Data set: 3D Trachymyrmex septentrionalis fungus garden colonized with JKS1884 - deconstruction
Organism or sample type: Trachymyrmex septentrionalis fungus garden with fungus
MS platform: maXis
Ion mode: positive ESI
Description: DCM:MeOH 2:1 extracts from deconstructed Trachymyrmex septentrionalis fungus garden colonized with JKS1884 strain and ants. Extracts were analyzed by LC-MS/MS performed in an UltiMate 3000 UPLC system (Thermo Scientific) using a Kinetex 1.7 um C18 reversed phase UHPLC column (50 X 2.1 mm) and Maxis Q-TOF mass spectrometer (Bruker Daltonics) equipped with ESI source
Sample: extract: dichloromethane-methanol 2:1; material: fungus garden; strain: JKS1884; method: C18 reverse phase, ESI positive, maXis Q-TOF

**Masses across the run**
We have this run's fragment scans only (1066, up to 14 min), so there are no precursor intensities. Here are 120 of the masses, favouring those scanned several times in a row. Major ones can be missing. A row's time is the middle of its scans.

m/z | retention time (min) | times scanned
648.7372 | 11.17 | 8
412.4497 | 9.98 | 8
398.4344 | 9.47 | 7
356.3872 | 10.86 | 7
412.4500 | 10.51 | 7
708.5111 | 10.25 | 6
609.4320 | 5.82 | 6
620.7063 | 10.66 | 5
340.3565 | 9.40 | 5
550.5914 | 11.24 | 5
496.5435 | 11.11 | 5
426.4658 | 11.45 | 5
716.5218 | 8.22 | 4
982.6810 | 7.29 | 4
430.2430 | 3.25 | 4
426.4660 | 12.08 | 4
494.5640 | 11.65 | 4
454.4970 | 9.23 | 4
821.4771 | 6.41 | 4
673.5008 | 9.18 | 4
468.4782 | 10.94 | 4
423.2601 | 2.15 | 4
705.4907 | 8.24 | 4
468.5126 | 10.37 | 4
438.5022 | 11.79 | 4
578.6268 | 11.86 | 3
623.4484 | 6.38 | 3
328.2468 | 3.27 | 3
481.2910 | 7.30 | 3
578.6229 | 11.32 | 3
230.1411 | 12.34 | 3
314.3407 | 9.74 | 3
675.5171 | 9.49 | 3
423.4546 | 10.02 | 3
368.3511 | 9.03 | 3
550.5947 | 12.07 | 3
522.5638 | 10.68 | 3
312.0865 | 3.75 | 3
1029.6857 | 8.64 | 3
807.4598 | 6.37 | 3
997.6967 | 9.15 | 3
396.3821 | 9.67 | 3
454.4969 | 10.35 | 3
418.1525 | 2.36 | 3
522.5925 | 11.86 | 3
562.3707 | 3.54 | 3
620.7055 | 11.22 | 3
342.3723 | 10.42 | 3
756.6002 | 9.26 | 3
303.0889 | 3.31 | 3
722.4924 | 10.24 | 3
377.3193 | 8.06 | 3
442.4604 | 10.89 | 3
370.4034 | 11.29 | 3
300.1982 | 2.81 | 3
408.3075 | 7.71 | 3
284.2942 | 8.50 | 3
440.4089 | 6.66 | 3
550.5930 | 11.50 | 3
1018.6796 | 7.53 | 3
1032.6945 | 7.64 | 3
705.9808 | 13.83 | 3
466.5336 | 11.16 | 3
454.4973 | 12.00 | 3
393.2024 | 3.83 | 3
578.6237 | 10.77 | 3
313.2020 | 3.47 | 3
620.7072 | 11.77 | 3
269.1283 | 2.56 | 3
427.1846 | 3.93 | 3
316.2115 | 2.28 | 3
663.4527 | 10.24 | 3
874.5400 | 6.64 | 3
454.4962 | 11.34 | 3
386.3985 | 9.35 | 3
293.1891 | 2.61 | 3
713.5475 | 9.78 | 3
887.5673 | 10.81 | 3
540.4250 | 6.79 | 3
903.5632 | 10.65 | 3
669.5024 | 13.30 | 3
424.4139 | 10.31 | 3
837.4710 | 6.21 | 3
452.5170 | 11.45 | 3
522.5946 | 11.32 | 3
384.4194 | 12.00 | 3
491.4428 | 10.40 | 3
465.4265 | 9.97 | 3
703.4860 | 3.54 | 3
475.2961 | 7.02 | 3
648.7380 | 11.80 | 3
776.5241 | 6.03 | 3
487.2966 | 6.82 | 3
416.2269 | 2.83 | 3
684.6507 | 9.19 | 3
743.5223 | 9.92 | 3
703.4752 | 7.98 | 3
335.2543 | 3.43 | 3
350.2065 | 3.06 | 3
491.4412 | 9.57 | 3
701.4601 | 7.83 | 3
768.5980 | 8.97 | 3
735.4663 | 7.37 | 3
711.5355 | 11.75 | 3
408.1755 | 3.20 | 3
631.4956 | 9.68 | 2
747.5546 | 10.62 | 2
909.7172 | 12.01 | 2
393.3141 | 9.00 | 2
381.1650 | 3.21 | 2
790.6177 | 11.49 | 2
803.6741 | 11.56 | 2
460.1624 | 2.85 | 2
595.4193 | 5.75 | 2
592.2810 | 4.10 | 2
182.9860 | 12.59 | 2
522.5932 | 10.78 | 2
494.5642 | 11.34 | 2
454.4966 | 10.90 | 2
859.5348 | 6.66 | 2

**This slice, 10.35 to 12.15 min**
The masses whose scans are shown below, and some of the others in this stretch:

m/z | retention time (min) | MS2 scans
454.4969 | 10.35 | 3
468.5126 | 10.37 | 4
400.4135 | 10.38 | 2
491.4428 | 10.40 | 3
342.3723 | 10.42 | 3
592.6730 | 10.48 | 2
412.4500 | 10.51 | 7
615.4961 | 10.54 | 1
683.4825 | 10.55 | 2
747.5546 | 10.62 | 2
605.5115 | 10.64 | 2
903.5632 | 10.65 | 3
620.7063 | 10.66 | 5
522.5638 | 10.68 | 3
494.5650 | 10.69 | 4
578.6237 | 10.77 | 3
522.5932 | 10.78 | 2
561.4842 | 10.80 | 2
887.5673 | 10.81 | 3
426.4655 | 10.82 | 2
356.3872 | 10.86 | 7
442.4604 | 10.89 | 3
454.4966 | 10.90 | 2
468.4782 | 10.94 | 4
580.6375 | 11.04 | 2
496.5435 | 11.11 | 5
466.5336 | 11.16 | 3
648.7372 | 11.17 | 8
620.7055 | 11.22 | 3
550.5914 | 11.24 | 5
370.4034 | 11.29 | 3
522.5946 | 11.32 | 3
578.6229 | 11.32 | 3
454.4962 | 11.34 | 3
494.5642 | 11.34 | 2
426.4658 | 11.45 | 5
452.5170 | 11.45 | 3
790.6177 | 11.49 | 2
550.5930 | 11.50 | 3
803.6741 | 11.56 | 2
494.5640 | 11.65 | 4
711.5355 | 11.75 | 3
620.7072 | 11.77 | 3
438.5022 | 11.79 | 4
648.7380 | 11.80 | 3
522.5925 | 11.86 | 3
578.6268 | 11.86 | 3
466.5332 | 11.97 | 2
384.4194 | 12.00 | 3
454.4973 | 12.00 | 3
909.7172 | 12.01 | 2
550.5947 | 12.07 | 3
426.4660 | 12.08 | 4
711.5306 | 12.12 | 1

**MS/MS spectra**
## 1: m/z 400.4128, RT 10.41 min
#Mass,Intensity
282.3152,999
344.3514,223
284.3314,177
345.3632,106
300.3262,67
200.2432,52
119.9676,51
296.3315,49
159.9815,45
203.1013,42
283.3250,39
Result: Precursor loses C4H8 to 344.3514. Candidate ion formulas, none certain: C25H54NO2+ 0.47. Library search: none.

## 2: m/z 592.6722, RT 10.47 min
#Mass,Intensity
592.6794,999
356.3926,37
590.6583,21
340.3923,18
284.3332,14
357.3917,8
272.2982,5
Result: Ion formula probably C41H86N+.

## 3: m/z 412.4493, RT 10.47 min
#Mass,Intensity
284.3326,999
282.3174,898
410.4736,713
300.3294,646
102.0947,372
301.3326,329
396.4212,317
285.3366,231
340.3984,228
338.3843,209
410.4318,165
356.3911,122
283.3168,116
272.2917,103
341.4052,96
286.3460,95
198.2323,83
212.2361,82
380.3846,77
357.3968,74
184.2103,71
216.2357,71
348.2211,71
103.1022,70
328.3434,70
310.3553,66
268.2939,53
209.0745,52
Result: Ion formula probably C27H58NO+. This scan alone may not settle the call.

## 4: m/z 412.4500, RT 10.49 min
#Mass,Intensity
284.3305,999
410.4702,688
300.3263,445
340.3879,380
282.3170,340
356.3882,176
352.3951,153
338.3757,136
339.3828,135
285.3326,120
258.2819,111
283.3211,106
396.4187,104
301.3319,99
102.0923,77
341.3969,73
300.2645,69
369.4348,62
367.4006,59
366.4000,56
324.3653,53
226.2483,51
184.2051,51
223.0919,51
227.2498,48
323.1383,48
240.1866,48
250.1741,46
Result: Ion formula probably C27H58NO+. This scan alone may not settle the call.
Annotated peaks:
- 396.4187 C26H54NO+ loss of CH4
- 356.3882 C23H50NO+ loss of C4H8
- 352.3951 C24H50N+ loss of C3H8O
- 300.3263 C19H42NO+
- 284.3305 C19H42N+
- 282.3170 C19H40N+
- 184.2051 C12H26N+
- 102.0923 C5H12NO+

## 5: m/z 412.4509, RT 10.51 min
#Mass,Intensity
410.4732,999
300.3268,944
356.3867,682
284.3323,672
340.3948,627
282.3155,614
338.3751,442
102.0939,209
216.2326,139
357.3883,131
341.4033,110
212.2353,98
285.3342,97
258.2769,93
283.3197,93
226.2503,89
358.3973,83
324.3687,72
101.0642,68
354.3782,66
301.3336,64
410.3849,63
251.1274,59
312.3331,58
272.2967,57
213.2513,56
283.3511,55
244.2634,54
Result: Ion formula probably C27H58NO+. This scan alone may not settle the call.
Annotated peaks:
- 340.3948 C23H50N+ loss of C4H8O
- 300.3268 C19H42NO+
- 284.3323 C19H42N+
- 282.3155 C19H40N+
- 244.2634 C15H34NO+
- 216.2326 C13H30NO+

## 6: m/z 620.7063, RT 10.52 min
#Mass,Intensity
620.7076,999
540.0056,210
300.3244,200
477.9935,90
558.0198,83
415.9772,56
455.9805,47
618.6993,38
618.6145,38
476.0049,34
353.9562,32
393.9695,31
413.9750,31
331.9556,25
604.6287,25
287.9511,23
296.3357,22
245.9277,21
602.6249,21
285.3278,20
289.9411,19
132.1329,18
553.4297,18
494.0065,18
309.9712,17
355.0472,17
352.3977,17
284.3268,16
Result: Likely inorganic or metal-containing ion. This scan alone may not settle the call.

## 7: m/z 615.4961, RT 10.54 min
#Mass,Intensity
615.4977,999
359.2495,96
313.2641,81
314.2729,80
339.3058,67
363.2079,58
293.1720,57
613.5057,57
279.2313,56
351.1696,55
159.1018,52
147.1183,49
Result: Ion formula probably C39H67O5+. This scan alone may not settle the call.

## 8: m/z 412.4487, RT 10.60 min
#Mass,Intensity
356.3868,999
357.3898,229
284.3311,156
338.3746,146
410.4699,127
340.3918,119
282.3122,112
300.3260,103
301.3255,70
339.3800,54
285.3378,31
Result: Ion formula probably C27H58NO+. This scan alone may not settle the call.

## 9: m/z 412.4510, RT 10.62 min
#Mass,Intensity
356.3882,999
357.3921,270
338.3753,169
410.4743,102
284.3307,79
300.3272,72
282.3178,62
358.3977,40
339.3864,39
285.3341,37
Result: The ion is C27H58NO+. This scan alone may not settle the call.
Annotated peaks:
- 356.3882 C23H50NO+ loss of C4H8
- 300.3272 C19H42NO+
- 284.3307 C19H42N+

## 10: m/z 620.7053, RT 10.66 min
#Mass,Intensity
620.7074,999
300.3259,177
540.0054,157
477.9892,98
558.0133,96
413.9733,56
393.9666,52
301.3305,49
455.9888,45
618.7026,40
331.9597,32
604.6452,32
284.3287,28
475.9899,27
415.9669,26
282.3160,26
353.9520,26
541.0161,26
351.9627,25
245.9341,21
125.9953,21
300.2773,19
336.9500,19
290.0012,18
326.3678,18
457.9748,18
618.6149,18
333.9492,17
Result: Likely inorganic or metal-containing ion. This scan alone may not settle the call.

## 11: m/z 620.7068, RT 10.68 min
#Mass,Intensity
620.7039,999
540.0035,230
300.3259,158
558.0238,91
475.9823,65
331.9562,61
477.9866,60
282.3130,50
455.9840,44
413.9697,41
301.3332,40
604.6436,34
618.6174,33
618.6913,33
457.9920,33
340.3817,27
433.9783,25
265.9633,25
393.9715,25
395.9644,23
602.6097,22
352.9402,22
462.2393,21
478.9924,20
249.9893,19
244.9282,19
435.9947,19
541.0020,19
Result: Likely inorganic or metal-containing ion. This scan alone may not settle the call.

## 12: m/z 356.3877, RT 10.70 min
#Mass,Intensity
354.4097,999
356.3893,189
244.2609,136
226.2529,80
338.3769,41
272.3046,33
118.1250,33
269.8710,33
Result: Ion formula probably C23H50NO+. May be an in-source fragment. Much of the strong signal is not assigned to this ion.

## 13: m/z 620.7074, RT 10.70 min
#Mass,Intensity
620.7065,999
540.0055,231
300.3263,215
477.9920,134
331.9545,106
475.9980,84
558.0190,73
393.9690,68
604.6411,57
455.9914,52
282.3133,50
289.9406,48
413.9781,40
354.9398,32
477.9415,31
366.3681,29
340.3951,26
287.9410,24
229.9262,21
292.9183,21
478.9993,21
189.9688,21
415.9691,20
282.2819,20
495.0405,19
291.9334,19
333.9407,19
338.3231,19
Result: Likely inorganic or metal-containing ion. This scan alone may not settle the call.

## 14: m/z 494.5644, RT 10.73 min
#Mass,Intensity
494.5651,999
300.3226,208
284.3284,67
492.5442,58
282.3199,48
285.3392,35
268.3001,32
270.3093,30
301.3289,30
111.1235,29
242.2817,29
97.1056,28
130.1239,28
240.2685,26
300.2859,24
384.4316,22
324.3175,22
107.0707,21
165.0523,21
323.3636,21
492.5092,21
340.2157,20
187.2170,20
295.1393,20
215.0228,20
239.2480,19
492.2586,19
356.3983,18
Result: Ion formula probably C34H72N+.

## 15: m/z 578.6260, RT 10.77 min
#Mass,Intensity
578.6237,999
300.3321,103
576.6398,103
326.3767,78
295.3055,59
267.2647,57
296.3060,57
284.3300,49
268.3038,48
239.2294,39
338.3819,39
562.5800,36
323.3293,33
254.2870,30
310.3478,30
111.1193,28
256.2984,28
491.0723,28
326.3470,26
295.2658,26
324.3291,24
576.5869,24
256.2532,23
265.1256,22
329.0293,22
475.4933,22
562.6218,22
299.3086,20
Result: Ion formula probably C39H80NO+. This scan alone may not settle the call.

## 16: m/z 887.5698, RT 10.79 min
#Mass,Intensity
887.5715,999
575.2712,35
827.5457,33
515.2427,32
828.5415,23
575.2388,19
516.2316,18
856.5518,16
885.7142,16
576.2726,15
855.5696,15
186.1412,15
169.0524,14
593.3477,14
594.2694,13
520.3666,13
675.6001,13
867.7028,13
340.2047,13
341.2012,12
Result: Ion formula probably C55H75N4O6+. This scan alone may not settle the call.
Annotated peaks:
- 887.5715 C55H75N4O6+ (precursor)
- 856.5518 C54H72N4O5+•
- 828.5415 C54H72N2O5+•
- 827.5457 C53H71N4O4+ loss of C2H4O2
- 593.3477 C37H45N4O3+
- 575.2388 C35H33N3O5+•
- 516.2316 C33H30N3O3+
- 341.2012 C24H25N2+
- 340.2047 C25H26N+
- 186.1412 C14H18+•
- 169.0524 C11H7NO+•

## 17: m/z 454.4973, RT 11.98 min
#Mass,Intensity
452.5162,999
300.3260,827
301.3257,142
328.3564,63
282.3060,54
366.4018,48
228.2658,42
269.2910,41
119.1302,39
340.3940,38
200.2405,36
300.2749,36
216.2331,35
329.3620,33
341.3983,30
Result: Ion formula probably C30H64NO+.

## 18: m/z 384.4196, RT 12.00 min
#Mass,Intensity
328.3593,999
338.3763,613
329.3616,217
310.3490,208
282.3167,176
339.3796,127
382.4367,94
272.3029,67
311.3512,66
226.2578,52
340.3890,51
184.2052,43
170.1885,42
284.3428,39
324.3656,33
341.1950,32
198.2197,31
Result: The ion is C25H54NO+. This scan alone may not settle the call.
Annotated peaks:
- 328.3593 C21H46NO+ loss of C4H8
- 282.3167 C19H40N+
- 184.2052 C12H26N+

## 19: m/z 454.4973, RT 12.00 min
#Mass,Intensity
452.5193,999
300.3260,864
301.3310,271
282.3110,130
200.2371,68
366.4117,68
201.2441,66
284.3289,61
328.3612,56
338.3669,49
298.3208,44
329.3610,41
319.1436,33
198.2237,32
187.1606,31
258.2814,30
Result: Ion formula probably C30H64NO+. This scan alone may not settle the call.

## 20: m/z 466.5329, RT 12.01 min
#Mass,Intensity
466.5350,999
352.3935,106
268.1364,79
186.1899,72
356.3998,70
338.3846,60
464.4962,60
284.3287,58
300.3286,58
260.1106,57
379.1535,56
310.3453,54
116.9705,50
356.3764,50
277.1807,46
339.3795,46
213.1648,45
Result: Ion formula probably C32H68N+.

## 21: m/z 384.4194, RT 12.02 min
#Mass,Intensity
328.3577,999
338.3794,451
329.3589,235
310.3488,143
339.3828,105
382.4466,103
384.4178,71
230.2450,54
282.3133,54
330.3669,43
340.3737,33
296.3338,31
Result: The ion is C25H54NO+. This scan alone may not settle the call.
Annotated peaks:
- 384.4178 C25H54NO+ (precursor)
- 338.3794 C23H48N+ loss of C2H6O
- 328.3577 C21H46NO+ loss of C4H8
- 310.3488 C21H44N+ loss of C4H10O

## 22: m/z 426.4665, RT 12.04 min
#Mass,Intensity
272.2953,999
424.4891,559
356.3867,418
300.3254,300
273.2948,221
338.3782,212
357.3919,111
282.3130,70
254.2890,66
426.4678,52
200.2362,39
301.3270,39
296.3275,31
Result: The ion is C28H60NO+. This scan alone may not settle the call.
Annotated peaks:
- 426.4678 C28H60NO+ (precursor)
- 338.3782 C23H48N+ loss of C5H12O
- 300.3254 C19H42NO+
- 272.2953 C17H38NO+

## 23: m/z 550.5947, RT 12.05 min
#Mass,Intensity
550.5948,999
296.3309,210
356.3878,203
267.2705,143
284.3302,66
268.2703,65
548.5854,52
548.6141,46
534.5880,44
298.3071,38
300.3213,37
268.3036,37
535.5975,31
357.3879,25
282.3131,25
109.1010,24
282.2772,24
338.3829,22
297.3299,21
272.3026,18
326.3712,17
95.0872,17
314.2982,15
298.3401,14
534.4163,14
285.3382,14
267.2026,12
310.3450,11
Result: Ion formula probably C37H76NO+. This scan alone may not settle the call.

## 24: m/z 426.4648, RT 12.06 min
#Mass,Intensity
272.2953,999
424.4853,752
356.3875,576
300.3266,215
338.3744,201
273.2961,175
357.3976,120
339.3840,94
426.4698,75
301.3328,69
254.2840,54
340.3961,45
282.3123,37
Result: Ion formula probably C28H60NO+. This scan alone may not settle the call.
Annotated peaks:
- 426.4698 C28H60NO+ (precursor)
- 356.3875 C23H50NO+ loss of C5H10
- 340.3961 C23H50N+ loss of C5H10O
- 300.3266 C19H42NO+
- 272.2953 C17H38NO+
- 254.2840 C17H36N+

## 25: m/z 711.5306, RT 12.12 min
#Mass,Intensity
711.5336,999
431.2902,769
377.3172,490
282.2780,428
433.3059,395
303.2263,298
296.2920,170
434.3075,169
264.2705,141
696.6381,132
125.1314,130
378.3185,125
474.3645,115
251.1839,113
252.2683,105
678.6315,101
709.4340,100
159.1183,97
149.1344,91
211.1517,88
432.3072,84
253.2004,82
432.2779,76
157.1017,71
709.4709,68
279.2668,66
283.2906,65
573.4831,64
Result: Small ions: 157.1017 C12H13+. No formula scored well. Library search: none.

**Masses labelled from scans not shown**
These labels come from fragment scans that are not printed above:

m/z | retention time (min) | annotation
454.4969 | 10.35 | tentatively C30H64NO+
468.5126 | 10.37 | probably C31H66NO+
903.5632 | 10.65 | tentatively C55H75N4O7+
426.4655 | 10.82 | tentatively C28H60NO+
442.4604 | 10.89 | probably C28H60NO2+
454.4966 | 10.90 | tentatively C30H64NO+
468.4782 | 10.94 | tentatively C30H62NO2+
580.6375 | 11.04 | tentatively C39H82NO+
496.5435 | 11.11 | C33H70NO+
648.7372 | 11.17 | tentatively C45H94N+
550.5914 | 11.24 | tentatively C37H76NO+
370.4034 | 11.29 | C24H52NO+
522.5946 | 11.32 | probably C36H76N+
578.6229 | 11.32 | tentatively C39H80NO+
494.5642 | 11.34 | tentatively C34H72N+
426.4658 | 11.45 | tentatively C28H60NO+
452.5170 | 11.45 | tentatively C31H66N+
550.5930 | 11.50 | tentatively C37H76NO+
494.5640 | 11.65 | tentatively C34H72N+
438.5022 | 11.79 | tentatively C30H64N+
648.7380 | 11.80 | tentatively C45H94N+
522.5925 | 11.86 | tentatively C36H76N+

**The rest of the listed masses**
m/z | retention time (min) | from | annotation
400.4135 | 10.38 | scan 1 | not assigned
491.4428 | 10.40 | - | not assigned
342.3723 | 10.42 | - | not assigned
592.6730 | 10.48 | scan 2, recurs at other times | tentatively C41H86N+ (perhaps background, or a peak's tail)
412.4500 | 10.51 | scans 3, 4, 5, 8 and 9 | tentatively C27H58NO+
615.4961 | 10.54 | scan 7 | tentatively C39H67O5+
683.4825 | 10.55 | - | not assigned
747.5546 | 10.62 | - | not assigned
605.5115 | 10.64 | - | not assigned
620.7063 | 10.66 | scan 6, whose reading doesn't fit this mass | not assigned
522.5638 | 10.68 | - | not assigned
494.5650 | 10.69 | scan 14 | tentatively C34H72N+
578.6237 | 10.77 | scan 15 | tentatively C39H80NO+
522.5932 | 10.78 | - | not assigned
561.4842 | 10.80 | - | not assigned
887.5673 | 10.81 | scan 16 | tentatively C55H75N4O6+
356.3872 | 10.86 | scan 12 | tentatively C23H50NO+ (the spectrum may be mixed)
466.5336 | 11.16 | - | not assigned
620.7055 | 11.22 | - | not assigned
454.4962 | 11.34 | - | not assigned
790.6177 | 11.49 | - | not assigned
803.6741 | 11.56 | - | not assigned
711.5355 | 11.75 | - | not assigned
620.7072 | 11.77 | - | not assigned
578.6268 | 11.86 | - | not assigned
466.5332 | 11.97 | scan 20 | tentatively C32H68N+
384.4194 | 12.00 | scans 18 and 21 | probably C25H54NO+
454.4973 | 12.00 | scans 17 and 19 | tentatively C30H64NO+
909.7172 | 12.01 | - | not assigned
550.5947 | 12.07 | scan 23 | tentatively C37H76NO+
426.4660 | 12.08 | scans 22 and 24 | probably C28H60NO+
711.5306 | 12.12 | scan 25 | not assigned